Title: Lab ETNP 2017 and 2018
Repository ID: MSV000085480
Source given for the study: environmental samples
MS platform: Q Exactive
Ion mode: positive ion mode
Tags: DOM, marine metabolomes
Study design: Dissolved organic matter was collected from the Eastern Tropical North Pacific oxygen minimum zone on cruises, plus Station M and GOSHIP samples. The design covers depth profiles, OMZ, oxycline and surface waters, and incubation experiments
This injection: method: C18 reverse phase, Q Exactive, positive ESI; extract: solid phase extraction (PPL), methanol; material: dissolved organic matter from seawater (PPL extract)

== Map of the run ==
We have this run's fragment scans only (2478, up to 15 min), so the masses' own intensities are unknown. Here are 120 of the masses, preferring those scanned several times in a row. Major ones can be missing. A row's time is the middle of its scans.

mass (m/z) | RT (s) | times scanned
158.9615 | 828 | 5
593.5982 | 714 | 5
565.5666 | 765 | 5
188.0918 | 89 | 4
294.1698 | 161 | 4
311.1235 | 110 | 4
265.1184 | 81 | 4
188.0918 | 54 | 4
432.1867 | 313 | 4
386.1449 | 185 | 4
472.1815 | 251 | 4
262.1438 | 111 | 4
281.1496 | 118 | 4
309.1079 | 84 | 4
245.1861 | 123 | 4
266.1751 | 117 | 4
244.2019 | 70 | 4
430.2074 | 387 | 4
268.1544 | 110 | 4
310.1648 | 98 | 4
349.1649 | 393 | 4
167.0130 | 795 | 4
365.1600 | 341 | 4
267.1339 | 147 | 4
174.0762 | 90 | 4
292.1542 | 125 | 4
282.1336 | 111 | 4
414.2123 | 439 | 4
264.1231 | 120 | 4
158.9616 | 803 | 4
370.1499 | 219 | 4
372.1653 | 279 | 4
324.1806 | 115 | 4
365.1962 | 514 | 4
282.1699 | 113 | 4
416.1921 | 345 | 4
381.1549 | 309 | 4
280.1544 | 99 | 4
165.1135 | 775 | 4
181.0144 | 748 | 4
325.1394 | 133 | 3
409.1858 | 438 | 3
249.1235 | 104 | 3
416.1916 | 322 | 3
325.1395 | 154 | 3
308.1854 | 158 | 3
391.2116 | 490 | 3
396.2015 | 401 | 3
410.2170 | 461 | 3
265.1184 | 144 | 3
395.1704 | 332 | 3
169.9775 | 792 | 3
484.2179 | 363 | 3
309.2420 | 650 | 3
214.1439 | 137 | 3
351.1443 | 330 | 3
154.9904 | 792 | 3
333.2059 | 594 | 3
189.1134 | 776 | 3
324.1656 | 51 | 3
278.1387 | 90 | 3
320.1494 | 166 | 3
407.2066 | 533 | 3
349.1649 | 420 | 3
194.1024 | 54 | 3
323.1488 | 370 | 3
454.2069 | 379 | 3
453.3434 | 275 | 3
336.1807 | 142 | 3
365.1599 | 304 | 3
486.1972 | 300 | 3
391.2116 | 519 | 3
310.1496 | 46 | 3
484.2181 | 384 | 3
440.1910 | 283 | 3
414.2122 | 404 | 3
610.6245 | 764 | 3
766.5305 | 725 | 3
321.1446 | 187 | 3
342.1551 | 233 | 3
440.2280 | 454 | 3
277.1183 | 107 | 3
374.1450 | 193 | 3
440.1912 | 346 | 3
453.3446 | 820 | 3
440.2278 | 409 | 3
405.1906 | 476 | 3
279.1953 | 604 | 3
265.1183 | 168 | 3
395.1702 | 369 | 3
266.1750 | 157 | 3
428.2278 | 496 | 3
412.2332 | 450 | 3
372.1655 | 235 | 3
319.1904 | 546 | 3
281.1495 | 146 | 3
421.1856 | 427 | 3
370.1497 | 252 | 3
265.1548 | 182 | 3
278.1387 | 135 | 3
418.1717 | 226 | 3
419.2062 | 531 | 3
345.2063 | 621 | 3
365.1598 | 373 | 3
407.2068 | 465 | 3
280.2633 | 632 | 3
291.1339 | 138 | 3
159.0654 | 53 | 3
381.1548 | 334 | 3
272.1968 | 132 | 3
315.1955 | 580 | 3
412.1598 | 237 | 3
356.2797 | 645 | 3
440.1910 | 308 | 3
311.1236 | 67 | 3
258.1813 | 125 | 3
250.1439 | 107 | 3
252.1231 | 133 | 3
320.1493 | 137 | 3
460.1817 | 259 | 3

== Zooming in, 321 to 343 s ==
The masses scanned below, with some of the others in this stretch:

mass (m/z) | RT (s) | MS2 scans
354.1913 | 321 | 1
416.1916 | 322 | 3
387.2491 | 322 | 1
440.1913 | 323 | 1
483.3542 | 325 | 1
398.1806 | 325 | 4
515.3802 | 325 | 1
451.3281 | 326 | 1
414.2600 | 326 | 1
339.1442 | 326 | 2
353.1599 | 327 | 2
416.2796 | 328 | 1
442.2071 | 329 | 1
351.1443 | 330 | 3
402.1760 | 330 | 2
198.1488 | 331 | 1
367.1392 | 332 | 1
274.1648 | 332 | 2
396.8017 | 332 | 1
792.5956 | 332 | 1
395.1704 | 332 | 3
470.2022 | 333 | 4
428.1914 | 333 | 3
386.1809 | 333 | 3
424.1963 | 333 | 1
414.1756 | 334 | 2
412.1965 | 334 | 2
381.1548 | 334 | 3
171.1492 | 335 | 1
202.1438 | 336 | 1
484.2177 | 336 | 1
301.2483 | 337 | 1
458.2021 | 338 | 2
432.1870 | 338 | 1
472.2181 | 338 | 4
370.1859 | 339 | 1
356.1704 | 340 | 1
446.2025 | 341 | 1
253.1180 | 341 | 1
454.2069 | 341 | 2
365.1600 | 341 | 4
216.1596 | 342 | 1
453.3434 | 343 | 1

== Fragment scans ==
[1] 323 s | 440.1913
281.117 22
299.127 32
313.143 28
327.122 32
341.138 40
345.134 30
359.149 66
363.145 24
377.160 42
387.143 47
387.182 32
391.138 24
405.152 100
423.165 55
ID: Likely formula C21H26O9 ([M+NH4]+, ion C21H30NO9+). Estimated probability 0.97.
Annotated peaks:
m/z 423.165 C21H27O9+ (loss of NH3)
m/z 405.152 C21H25O8+ (loss of H2O + NH3)
m/z 391.138 C20H23O8+
m/z 387.143 C21H23O7+ (loss of 2 H2O + NH3)
m/z 377.160 C20H25O7+ (loss of CH5NO2)
m/z 363.145 C19H23O7+ (loss of C2H7NO2)
m/z 359.149 C20H23O6+
m/z 345.134 C19H21O6+
m/z 341.138 C20H21O5+
m/z 327.122 C19H19O5+
m/z 313.143 C19H21O4+
m/z 299.127 C18H19O4+
m/z 281.117 C18H17O3+

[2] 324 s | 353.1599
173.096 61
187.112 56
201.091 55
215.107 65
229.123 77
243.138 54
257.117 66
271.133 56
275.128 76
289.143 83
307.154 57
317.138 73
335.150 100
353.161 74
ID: Likely formula C18H24O7 ([M+H]+, ion C18H25O7+). Estimated probability 0.94.
Annotated peaks:
m/z 353.161 precursor
m/z 335.150 C18H23O6+ (loss of H2O)
m/z 317.138 C18H21O5+ (loss of 2 H2O)
m/z 307.154 C17H23O5+ (loss of CH2O2)
m/z 289.143 C17H21O4+ (loss of CH2O2 + H2O)
m/z 275.128 C16H19O4+ (loss of C2H6O3)
m/z 271.133 C17H19O3+
m/z 257.117 C16H17O3+
m/z 243.138 C16H19O2+ (loss of C2H6O5)
m/z 229.123 C15H17O2+ (loss of C3H8O5)
m/z 215.107 C14H15O2+ (loss of C4H10O5)
m/z 201.091 C13H13O2+ (loss of C5H12O5)
m/z 187.112 C13H15O+ (loss of C5H10O6)
m/z 173.096 C12H13O+ (loss of C6H12O6)

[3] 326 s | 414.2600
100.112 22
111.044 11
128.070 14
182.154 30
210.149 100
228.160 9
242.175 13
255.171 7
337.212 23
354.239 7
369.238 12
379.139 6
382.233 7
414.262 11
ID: Likely formula C20H35N3O6 ([M+H]+, ion C20H36N3O6+). Estimated probability 0.91.
Annotated peaks:
m/z 414.262 precursor
m/z 382.233 C19H32N3O5+ (loss of CH4O)
m/z 369.238 C19H33N2O5+ (loss of CH3NO)
m/z 354.239 C18H32N3O4+ (loss of C2H4O2)
m/z 337.212 C18H29N2O4+ (loss of C2H7NO2)
m/z 255.171 C13H23N2O3+ (loss of C7H13NO3)
m/z 242.175 C13H24NO3+ (loss of C7H12N2O3)
m/z 228.160 C12H22NO3+ (loss of C8H14N2O3)
m/z 210.149 C12H20NO2+
m/z 182.154 C11H20NO+
m/z 128.070 C6H10NO2+
m/z 111.044 C6H7O2+
m/z 100.112 C6H14N+

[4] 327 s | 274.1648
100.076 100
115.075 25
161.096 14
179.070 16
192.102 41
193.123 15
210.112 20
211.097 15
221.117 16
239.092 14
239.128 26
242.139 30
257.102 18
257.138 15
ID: The ion is C13H24NO5+. Estimated probability 0.99.
Annotated peaks:
m/z 257.138 C13H21O5+ (loss of NH3)
m/z 242.139 C12H20NO4+ (loss of CH4O)
m/z 239.128 C13H19O4+ (loss of H2O + NH3)
m/z 221.117 C13H17O3+ (loss of 2 H2O + NH3)
m/z 211.097 C11H15O4+
m/z 210.112 C11H16NO3+
m/z 193.123 C12H17O2+
m/z 192.102 C11H14NO2+
m/z 179.070 C10H11O3+
m/z 161.096 C11H13O+
m/z 115.075 C6H11O2+ (loss of C7H13NO3)
m/z 100.076 C5H10NO+ (loss of C8H14O4)

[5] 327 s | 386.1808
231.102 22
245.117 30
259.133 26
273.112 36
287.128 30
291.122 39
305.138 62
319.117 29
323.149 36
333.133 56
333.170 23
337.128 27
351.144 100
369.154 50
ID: Likely formula C18H24O8 ([M+NH4]+, ion C18H28NO8+). Estimated probability 0.97.
Annotated peaks:
m/z 369.154 C18H25O8+ (loss of NH3)
m/z 351.144 C18H23O7+ (loss of H2O + NH3)
m/z 337.128 C17H21O7+
m/z 333.133 C18H21O6+ (loss of 2 H2O + NH3)
m/z 323.149 C17H23O6+ (loss of CH5NO2)
m/z 319.117 C17H19O6+
m/z 305.138 C17H21O5+
m/z 291.122 C16H19O5+
m/z 287.128 C17H19O4+
m/z 273.112 C16H17O4+
m/z 259.133 C16H19O3+
m/z 245.117 C15H17O3+

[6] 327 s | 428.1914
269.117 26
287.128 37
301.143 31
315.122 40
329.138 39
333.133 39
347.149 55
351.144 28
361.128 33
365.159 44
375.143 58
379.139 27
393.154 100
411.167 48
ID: Likely formula C20H26O9 ([M+NH4]+, ion C20H30NO9+). Estimated probability 0.99.
Annotated peaks:
m/z 411.167 C20H27O9+ (loss of NH3)
m/z 393.154 C20H25O8+ (loss of H2O + NH3)
m/z 379.139 C19H23O8+
m/z 375.143 C20H23O7+ (loss of 2 H2O + NH3)
m/z 365.159 C19H25O7+ (loss of CH5NO2)
m/z 361.128 C19H21O7+
m/z 351.144 C18H23O7+ (loss of C2H7NO2)
m/z 347.149 C19H23O6+
m/z 333.133 C18H21O6+
m/z 329.138 C19H21O5+
m/z 315.122 C18H19O5+
m/z 301.143 C18H21O4+
m/z 287.128 C17H19O4+
m/z 269.117 C17H17O3+

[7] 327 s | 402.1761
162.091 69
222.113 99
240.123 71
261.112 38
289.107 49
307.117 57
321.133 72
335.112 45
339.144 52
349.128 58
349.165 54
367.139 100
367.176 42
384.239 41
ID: The ion is C18H28NO9+. Estimated probability 1.00.
Annotated peaks:
m/z 367.139 C18H23O8+ (loss of H2O + NH3)
m/z 349.128 C18H21O7+ (loss of 2 H2O + NH3)
m/z 339.144 C17H23O7+ (loss of CH5NO2)
m/z 335.112 C17H19O7+
m/z 321.133 C17H21O6+
m/z 307.117 C16H19O6+
m/z 289.107 C16H17O5+
m/z 261.112 C15H17O4+
m/z 240.123 C12H18NO4+ (loss of C6H10O5)
m/z 222.113 C12H16NO3+ (loss of C6H12O6)
m/z 162.091 C10H12NO+

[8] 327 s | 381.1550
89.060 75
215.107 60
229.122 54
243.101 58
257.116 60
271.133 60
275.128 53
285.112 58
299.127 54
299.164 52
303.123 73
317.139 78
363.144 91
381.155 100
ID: Likely formula C19H24O8 ([M+H]+, ion C19H25O8+). Estimated probability 0.94.
Annotated peaks:
m/z 381.155 precursor
m/z 363.144 C19H23O7+ (loss of H2O)
m/z 317.139 C18H21O5+ (loss of CH2O2 + H2O)
m/z 303.123 C17H19O5+ (loss of C2H6O3)
m/z 299.127 C18H19O4+
m/z 285.112 C17H17O4+
m/z 275.128 C16H19O4+ (loss of C3H6O4)
m/z 271.133 C17H19O3+ (loss of C2H6O5)
m/z 257.116 C16H17O3+ (loss of C3H8O5)
m/z 243.101 C15H15O3+ (loss of C4H10O5)
m/z 229.122 C15H17O2+ (loss of C4H8O6)
m/z 215.107 C14H15O2+ (loss of C5H10O6)
m/z 89.060 C4H9O2+

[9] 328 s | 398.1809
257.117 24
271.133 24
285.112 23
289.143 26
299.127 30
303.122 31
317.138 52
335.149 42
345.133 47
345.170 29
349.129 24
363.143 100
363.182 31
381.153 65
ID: Likely formula C19H24O8 ([M+NH4]+, ion C19H28NO8+). Estimated probability 0.97.
Annotated peaks:
m/z 381.153 C19H25O8+ (loss of NH3)
m/z 363.143 C19H23O7+ (loss of H2O + NH3)
m/z 349.129 C18H21O7+
m/z 345.133 C19H21O6+ (loss of 2 H2O + NH3)
m/z 335.149 C18H23O6+ (loss of CH5NO2)
m/z 317.138 C18H21O5+
m/z 303.122 C17H19O5+
m/z 299.127 C18H19O4+
m/z 289.143 C17H21O4+ (loss of C2H7NO4)
m/z 285.112 C17H17O4+
m/z 271.133 C17H19O3+
m/z 257.117 C16H17O3+

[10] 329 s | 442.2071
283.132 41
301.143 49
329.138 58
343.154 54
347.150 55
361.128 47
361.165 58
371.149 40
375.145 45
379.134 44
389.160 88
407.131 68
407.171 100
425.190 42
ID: Likely formula C21H28O9 ([M+NH4]+, ion C21H32NO9+). Estimated probability 0.98.
Annotated peaks:
m/z 407.171 C21H27O8+ (loss of H2O + NH3)
m/z 389.160 C21H25O7+ (loss of 2 H2O + NH3)
m/z 375.145 C20H23O7+
m/z 371.149 C21H23O6+
m/z 361.165 C20H25O6+
m/z 361.128 C19H21O7+
m/z 347.150 C19H23O6+
m/z 343.154 C20H23O5+
m/z 329.138 C19H21O5+
m/z 301.143 C18H21O4+
m/z 283.132 C18H19O3+

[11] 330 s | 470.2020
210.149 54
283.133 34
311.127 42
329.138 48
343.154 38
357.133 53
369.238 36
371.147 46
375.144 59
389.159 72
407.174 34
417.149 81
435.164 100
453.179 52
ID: The ion is C22H32NO10+. Estimated probability 1.00.
Annotated peaks:
m/z 435.164 C22H27O9+ (loss of H2O + NH3)
m/z 389.159 C21H25O7+
m/z 375.144 C20H23O7+
m/z 357.133 C20H21O6+
m/z 343.154 C20H23O5+
m/z 329.138 C19H21O5+
m/z 311.127 C19H19O4+
m/z 210.149 C12H20NO2+

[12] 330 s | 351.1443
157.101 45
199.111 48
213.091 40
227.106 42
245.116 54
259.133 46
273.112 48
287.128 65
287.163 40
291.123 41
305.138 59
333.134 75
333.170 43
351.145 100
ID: The ion is C18H23O7+. Estimated probability 1.00.
Annotated peaks:
m/z 351.145 precursor
m/z 333.134 C18H21O6+ (loss of H2O)
m/z 305.138 C17H21O5+ (loss of CH2O2)
m/z 291.123 C16H19O5+ (loss of C2H4O2)
m/z 287.128 C17H19O4+ (loss of CH2O2 + H2O)
m/z 273.112 C16H17O4+ (loss of C2H6O3)
m/z 259.133 C16H19O3+ (loss of C2H4O4)
m/z 245.116 C15H17O3+ (loss of C3H6O4)
m/z 227.106 C15H15O2+ (loss of C3H8O5)
m/z 213.091 C14H13O2+ (loss of C4H10O5)
m/z 199.111 C14H15O+ (loss of C4H8O6)
m/z 157.101 C12H13+ (loss of C6H10O7)

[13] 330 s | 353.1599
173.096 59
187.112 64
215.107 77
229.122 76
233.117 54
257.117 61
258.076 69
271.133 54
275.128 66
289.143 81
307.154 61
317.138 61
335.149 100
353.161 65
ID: Likely formula C18H24O7 ([M+H]+, ion C18H25O7+). Estimated probability 0.94.
Annotated peaks:
m/z 353.161 precursor
m/z 335.149 C18H23O6+ (loss of H2O)
m/z 317.138 C18H21O5+ (loss of 2 H2O)
m/z 307.154 C17H23O5+ (loss of CH2O2)
m/z 289.143 C17H21O4+ (loss of CH2O2 + H2O)
m/z 275.128 C16H19O4+ (loss of C2H6O3)
m/z 271.133 C17H19O3+
m/z 257.117 C16H17O3+
m/z 233.117 C14H17O3+ (loss of C4H8O4)
m/z 229.122 C15H17O2+ (loss of C3H8O5)
m/z 215.107 C14H15O2+ (loss of C4H10O5)
m/z 187.112 C13H15O+ (loss of C5H10O6)
m/z 173.096 C12H13O+ (loss of C6H12O6)

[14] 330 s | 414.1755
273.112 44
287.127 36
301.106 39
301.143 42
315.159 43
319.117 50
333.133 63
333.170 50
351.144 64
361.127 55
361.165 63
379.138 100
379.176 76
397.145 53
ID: Likely formula C19H24O9 ([M+NH4]+, ion C19H28NO9+). Estimated probability 0.98.
Annotated peaks:
m/z 379.138 C19H23O8+ (loss of H2O + NH3)
m/z 361.127 C19H21O7+ (loss of 2 H2O + NH3)
m/z 351.144 C18H23O7+ (loss of CH5NO2)
m/z 333.133 C18H21O6+
m/z 319.117 C17H19O6+
m/z 301.143 C18H21O4+
m/z 301.106 C17H17O5+
m/z 287.127 C17H19O4+
m/z 273.112 C16H17O4+

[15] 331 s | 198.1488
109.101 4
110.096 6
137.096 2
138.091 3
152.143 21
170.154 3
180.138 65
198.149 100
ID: The ion is C11H20NO2+. Estimated probability 1.00.
Annotated peaks:
m/z 198.149 precursor
m/z 180.138 C11H18NO+ (loss of H2O)
m/z 152.143 C10H18N+ (loss of CH2O2)
m/z 138.091 C8H12NO+ (loss of C3H8O)
m/z 110.096 C7H12N+ (loss of C4H8O2)
m/z 109.101 C8H13+ (loss of C3H7NO2)

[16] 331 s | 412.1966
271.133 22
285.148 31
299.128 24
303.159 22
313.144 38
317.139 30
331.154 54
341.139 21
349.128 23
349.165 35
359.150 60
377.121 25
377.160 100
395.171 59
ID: Likely formula C20H26O8 ([M+NH4]+, ion C20H30NO8+). Estimated probability 0.97.
Annotated peaks:
m/z 395.171 C20H27O8+ (loss of NH3)
m/z 377.160 C20H25O7+ (loss of H2O + NH3)
m/z 359.150 C20H23O6+ (loss of 2 H2O + NH3)
m/z 349.165 C19H25O6+ (loss of CH5NO2)
m/z 349.128 C18H21O7+
m/z 341.139 C20H21O5+
m/z 331.154 C19H23O5+
m/z 317.139 C18H21O5+
m/z 313.144 C19H21O4+
m/z 303.159 C18H23O4+ (loss of C2H7NO4)
m/z 299.128 C18H19O4+
m/z 285.148 C18H21O3+
m/z 271.133 C17H19O3+

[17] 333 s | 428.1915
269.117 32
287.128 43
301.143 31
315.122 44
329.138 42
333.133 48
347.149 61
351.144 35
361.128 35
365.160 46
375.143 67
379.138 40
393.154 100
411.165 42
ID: Likely formula C20H26O9 ([M+NH4]+, ion C20H30NO9+). Estimated probability 0.95.
Annotated peaks:
m/z 411.165 C20H27O9+ (loss of NH3)
m/z 393.154 C20H25O8+ (loss of H2O + NH3)
m/z 379.138 C19H23O8+
m/z 375.143 C20H23O7+ (loss of 2 H2O + NH3)
m/z 365.160 C19H25O7+ (loss of CH5NO2)
m/z 361.128 C19H21O7+
m/z 351.144 C18H23O7+ (loss of C2H7NO2)
m/z 347.149 C19H23O6+
m/z 333.133 C18H21O6+
m/z 329.138 C19H21O5+
m/z 315.122 C18H19O5+
m/z 301.143 C18H21O4+
m/z 287.128 C17H19O4+
m/z 269.117 C17H17O3+

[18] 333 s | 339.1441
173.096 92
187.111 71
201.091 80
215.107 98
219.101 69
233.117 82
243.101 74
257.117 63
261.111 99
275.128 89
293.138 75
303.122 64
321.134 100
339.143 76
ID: The ion is C17H23O7+. Estimated probability 1.00.
Annotated peaks:
m/z 339.143 precursor
m/z 321.134 C17H21O6+ (loss of H2O)
m/z 303.122 C17H19O5+ (loss of 2 H2O)
m/z 293.138 C16H21O5+ (loss of CH2O2)
m/z 275.128 C16H19O4+ (loss of CH2O2 + H2O)
m/z 261.111 C15H17O4+ (loss of C2H6O3)
m/z 257.117 C16H17O3+
m/z 243.101 C15H15O3+
m/z 233.117 C14H17O3+ (loss of C3H6O4)
m/z 219.101 C13H15O3+ (loss of C4H8O4)
m/z 215.107 C14H15O2+ (loss of C3H8O5)
m/z 201.091 C13H13O2+ (loss of C4H10O5)
m/z 187.111 C13H15O+ (loss of C4H8O6)
m/z 173.096 C12H13O+ (loss of C5H10O6)

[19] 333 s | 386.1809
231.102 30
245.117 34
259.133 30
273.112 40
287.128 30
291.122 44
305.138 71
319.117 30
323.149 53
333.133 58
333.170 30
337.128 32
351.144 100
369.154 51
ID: Likely formula C18H24O8 ([M+NH4]+, ion C18H28NO8+). Estimated probability 0.97.
Annotated peaks:
m/z 369.154 C18H25O8+ (loss of NH3)
m/z 351.144 C18H23O7+ (loss of H2O + NH3)
m/z 337.128 C17H21O7+
m/z 333.133 C18H21O6+ (loss of 2 H2O + NH3)
m/z 323.149 C17H23O6+ (loss of CH5NO2)
m/z 319.117 C17H19O6+
m/z 305.138 C17H21O5+
m/z 291.122 C16H19O5+
m/z 287.128 C17H19O4+
m/z 273.112 C16H17O4+
m/z 259.133 C16H19O3+
m/z 245.117 C15H17O3+

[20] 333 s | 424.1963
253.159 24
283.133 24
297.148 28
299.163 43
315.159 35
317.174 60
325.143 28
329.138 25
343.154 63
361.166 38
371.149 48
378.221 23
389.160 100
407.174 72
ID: Likely formula C21H26O8 ([M+NH4]+, ion C21H30NO8+). Estimated probability 0.92.
Annotated peaks:
m/z 389.160 C21H25O7+ (loss of H2O + NH3)
m/z 371.149 C21H23O6+ (loss of 2 H2O + NH3)
m/z 343.154 C20H23O5+
m/z 329.138 C19H21O5+
m/z 325.143 C20H21O4+
m/z 317.174 C19H25O4+ (loss of C2H5NO4)
m/z 315.159 C19H23O4+ (loss of C2H7NO4)
m/z 299.163 C19H23O3+ (loss of C2H7NO5)
m/z 297.148 C19H21O3+
m/z 283.133 C18H19O3+
m/z 253.159 C18H21O+ (loss of C3H9NO7)

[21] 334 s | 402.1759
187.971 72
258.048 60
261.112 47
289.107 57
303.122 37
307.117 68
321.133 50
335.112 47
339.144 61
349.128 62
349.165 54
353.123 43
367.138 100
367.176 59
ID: Likely formula C18H24O9 ([M+NH4]+, ion C18H28NO9+). Estimated probability 0.99.
Annotated peaks:
m/z 367.138 C18H23O8+ (loss of H2O + NH3)
m/z 353.123 C17H21O8+
m/z 349.128 C18H21O7+ (loss of 2 H2O + NH3)
m/z 339.144 C17H23O7+ (loss of CH5NO2)
m/z 335.112 C17H19O7+
m/z 321.133 C17H21O6+
m/z 307.117 C16H19O6+
m/z 303.122 C17H19O5+
m/z 289.107 C16H17O5+
m/z 261.112 C15H17O4+

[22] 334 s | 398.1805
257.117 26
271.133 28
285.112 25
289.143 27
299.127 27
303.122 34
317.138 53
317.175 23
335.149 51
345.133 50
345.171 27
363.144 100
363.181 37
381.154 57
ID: Likely formula C19H24O8 ([M+NH4]+, ion C19H28NO8+). Estimated probability 0.99.
Annotated peaks:
m/z 381.154 C19H25O8+ (loss of NH3)
m/z 363.144 C19H23O7+ (loss of H2O + NH3)
m/z 345.133 C19H21O6+ (loss of 2 H2O + NH3)
m/z 335.149 C18H23O6+ (loss of CH5NO2)
m/z 317.138 C18H21O5+
m/z 303.122 C17H19O5+
m/z 299.127 C18H19O4+
m/z 289.143 C17H21O4+ (loss of C2H7NO4)
m/z 285.112 C17H17O4+
m/z 271.133 C17H19O3+
m/z 257.117 C16H17O3+

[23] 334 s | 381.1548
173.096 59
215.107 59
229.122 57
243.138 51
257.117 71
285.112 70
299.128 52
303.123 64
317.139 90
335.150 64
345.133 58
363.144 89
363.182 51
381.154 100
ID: The ion is C19H25O8+. Estimated probability 1.00.
Annotated peaks:
m/z 381.154 precursor
m/z 363.144 C19H23O7+ (loss of H2O)
m/z 345.133 C19H21O6+ (loss of 2 H2O)
m/z 335.150 C18H23O6+ (loss of CH2O2)
m/z 317.139 C18H21O5+ (loss of CH2O2 + H2O)
m/z 303.123 C17H19O5+ (loss of C2H6O3)
m/z 299.128 C18H19O4+
m/z 285.112 C17H17O4+
m/z 257.117 C16H17O3+ (loss of C3H8O5)
m/z 243.138 C16H19O2+ (loss of C3H6O6)
m/z 229.122 C15H17O2+ (loss of C4H8O6)
m/z 215.107 C14H15O2+ (loss of C5H10O6)
m/z 173.096 C12H13O+

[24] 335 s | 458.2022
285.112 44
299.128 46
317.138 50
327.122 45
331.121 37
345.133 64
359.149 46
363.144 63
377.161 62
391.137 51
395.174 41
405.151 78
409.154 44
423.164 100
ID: Likely formula C21H28O10 ([M+NH4]+, ion C21H32NO10+). Estimated probability 0.96.
Annotated peaks:
m/z 423.164 C21H27O9+ (loss of H2O + NH3)
m/z 391.137 C20H23O8+
m/z 377.161 C20H25O7+
m/z 363.144 C19H23O7+
m/z 359.149 C20H23O6+
m/z 345.133 C19H21O6+
m/z 327.122 C19H19O5+
m/z 317.138 C18H21O5+
m/z 299.128 C18H19O4+

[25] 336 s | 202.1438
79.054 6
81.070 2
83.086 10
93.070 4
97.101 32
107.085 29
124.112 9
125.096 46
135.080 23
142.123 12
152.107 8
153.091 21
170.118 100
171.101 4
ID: Likely formula C10H19NO3 ([M+H]+, ion C10H20NO3+). Estimated probability 0.99. Likely class: Fatty Acyls.
Ranked candidates for C10H19NO3 [M+H]+:
methyl 9-amino-9-oxononanoate, COC(=O)CCCCCCCC(N)=O, p=42%
10-amino-10-oxodecanoic acid, NC(=O)CCCCCCCCC(=O)O, p=3%
8-amino-3,6-dimethyl-8-oxooctanoic acid, CC(CCC(C)CC(=O)O)CC(N)=O, p=3%
other, p=52%
Annotated peaks:
m/z 170.118 C9H16NO2+ (loss of CH4O)
m/z 153.091 C9H13O2+
m/z 152.107 C9H14NO+
m/z 142.123 C8H16NO+ (loss of C2H4O2)
m/z 135.080 C9H11O+
m/z 125.096 C8H13O+ (loss of C2H7NO2)
m/z 124.112 C8H14N+ (loss of C2H6O3)
m/z 107.085 C8H11+
m/z 97.101 C7H13+ (loss of C3H7NO3)
m/z 93.070 C7H9+
m/z 83.086 C6H11+ (loss of C4H9NO3)
m/z 79.054 C6H7+

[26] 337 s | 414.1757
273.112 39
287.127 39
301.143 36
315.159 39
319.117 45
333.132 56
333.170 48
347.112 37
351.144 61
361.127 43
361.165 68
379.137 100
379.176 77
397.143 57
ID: Likely formula C19H24O9 ([M+NH4]+, ion C19H28NO9+). Estimated probability 0.98.
Annotated peaks:
m/z 379.137 C19H23O8+ (loss of H2O + NH3)
m/z 361.127 C19H21O7+ (loss of 2 H2O + NH3)
m/z 351.144 C18H23O7+ (loss of CH5NO2)
m/z 347.112 C18H19O7+
m/z 333.132 C18H21O6+
m/z 319.117 C17H19O6+
m/z 301.143 C18H21O4+
m/z 287.127 C17H19O4+
m/z 273.112 C16H17O4+

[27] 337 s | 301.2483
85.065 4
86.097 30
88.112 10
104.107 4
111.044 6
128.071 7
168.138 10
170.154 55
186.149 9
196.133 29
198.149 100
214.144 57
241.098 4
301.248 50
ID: Likely formula C16H32N2O3 ([M+H]+, ion C16H33N2O3+). Estimated probability 0.99. Likely class: Fatty Acyls.
Ranked candidates for C16H32N2O3 [M+H]+:
CCCCCNC(=O)CCCCC(=O)NCCCCCO (in silico), p=18%
other, p=82%
Annotated peaks:
m/z 301.248 precursor
m/z 214.144 C11H20NO3+ (loss of C5H13N)
m/z 198.149 C11H20NO2+ (loss of C5H13NO)
m/z 186.149 C10H20NO2+ (loss of C6H13NO)
m/z 170.154 C10H20NO+ (loss of C6H13NO2)
m/z 168.138 C10H18NO+ (loss of C6H15NO2)
m/z 128.071 C6H10NO2+ (loss of C10H23NO)
m/z 111.044 C6H7O2+
m/z 104.107 C5H14NO+ (loss of C11H19NO2)
m/z 88.112 C5H14N+
m/z 86.097 C5H12N+
m/z 85.065 C5H9O+

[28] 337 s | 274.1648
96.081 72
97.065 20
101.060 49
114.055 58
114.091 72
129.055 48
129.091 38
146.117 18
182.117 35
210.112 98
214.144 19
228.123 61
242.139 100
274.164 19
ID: The ion is C13H24NO5+. Estimated probability 1.00. Likely class: Fatty Acyls.
Annotated peaks:
m/z 274.164 precursor
m/z 242.139 C12H20NO4+ (loss of CH4O)
m/z 228.123 C11H18NO4+ (loss of C2H6O)
m/z 214.144 C11H20NO3+ (loss of C2H4O2)
m/z 210.112 C11H16NO3+
m/z 182.117 C10H16NO2+ (loss of C3H8O3)
m/z 146.117 C7H16NO2+ (loss of C6H8O3)
m/z 129.091 C7H13O2+ (loss of C6H11NO3)
m/z 129.055 C6H9O3+ (loss of C7H15NO2)
m/z 114.091 C6H12NO+ (loss of C7H12O4)
m/z 114.055 C5H8NO2+ (loss of C8H16O3)
m/z 101.060 C5H9O2+ (loss of C8H15NO3)
m/z 97.065 C6H9O+ (loss of C7H15NO4)
m/z 96.081 C6H10N+ (loss of C7H14O5)

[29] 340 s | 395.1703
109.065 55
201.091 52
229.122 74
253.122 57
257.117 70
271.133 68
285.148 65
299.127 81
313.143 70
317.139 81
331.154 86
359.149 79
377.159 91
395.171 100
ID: The ion is C20H27O8+. Estimated probability 1.00.
Annotated peaks:
m/z 395.171 precursor
m/z 377.159 C20H25O7+ (loss of H2O)
m/z 359.149 C20H23O6+ (loss of 2 H2O)
m/z 331.154 C19H23O5+ (loss of CH2O2 + H2O)
m/z 317.139 C18H21O5+ (loss of C2H6O3)
m/z 313.143 C19H21O4+
m/z 299.127 C18H19O4+
m/z 285.148 C18H21O3+ (loss of C2H6O5)
m/z 271.133 C17H19O3+ (loss of C3H8O5)
m/z 257.117 C16H17O3+ (loss of C4H10O5)
m/z 253.122 C17H17O2+
m/z 229.122 C15H17O2+ (loss of C5H10O6)
m/z 201.091 C13H13O2+ (loss of C7H14O6)
m/z 109.065 C7H9O+

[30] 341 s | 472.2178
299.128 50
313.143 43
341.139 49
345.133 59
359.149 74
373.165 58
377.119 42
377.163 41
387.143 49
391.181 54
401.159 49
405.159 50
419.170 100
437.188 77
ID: Likely formula C22H30O10 ([M+NH4]+, ion C22H34NO10+). Estimated probability 0.92.
Annotated peaks:
m/z 419.170 C22H27O8+ (loss of 2 H2O + NH3)
m/z 401.159 C22H25O7+
m/z 387.143 C21H23O7+
m/z 373.165 C21H25O6+
m/z 359.149 C20H23O6+
m/z 345.133 C19H21O6+
m/z 341.139 C20H21O5+
m/z 313.143 C19H21O4+

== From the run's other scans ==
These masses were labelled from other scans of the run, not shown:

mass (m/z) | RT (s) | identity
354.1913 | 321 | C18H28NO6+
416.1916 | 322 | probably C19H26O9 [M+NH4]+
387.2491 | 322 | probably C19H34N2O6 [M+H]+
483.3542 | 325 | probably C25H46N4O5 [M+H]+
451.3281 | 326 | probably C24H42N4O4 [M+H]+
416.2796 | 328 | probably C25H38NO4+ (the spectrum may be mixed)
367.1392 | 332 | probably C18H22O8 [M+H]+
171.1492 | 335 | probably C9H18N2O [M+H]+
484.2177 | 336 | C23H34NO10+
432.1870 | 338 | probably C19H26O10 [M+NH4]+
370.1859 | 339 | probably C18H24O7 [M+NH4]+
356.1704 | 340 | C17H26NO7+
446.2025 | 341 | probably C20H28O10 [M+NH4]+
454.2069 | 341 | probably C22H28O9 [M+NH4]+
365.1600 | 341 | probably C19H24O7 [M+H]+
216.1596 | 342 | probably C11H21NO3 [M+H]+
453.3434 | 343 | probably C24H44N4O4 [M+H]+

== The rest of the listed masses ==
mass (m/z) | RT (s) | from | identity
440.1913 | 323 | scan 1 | probably C21H26O9 [M+NH4]+
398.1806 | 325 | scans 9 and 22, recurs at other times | probably C19H24O8 [M+NH4]+ (perhaps background, or a peak's tail)
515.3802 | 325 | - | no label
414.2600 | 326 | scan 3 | probably C20H35N3O6 [M+H]+
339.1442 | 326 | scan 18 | C17H23O7+
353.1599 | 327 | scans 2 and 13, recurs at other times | probably C18H24O7 [M+H]+ (perhaps background, or a peak's tail)
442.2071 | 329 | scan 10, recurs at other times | probably C21H28O9 [M+NH4]+ (perhaps background, or a peak's tail)
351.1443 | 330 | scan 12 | C18H23O7+
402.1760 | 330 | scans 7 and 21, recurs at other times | probably C18H24O9 [M+NH4]+ (perhaps background, or a peak's tail)
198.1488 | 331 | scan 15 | C11H20NO2+
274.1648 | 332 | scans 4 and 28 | C13H24NO5+
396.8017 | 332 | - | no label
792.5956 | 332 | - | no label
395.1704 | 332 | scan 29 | C20H27O8+
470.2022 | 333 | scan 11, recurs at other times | C22H32NO10+ (perhaps background, or a peak's tail)
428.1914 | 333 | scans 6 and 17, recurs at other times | probably C20H26O9 [M+NH4]+ (perhaps background, or a peak's tail)
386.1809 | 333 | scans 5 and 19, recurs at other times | probably C18H24O8 [M+NH4]+ (perhaps background, or a peak's tail)
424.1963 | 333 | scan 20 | probably C21H26O8 [M+NH4]+
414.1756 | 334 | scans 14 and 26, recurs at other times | probably C19H24O9 [M+NH4]+ (perhaps background, or a peak's tail)
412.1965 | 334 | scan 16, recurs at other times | probably C20H26O8 [M+NH4]+ (perhaps background, or a peak's tail)
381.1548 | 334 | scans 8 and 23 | probably C19H24O8 [M+H]+
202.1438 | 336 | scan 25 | probably C10H19NO3 [M+H]+
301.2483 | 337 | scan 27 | probably C16H32N2O3 [M+H]+
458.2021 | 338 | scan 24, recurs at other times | probably C21H28O10 [M+NH4]+ (perhaps background, or a peak's tail)
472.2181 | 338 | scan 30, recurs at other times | probably C22H30O10 [M+NH4]+ (perhaps background, or a peak's tail)
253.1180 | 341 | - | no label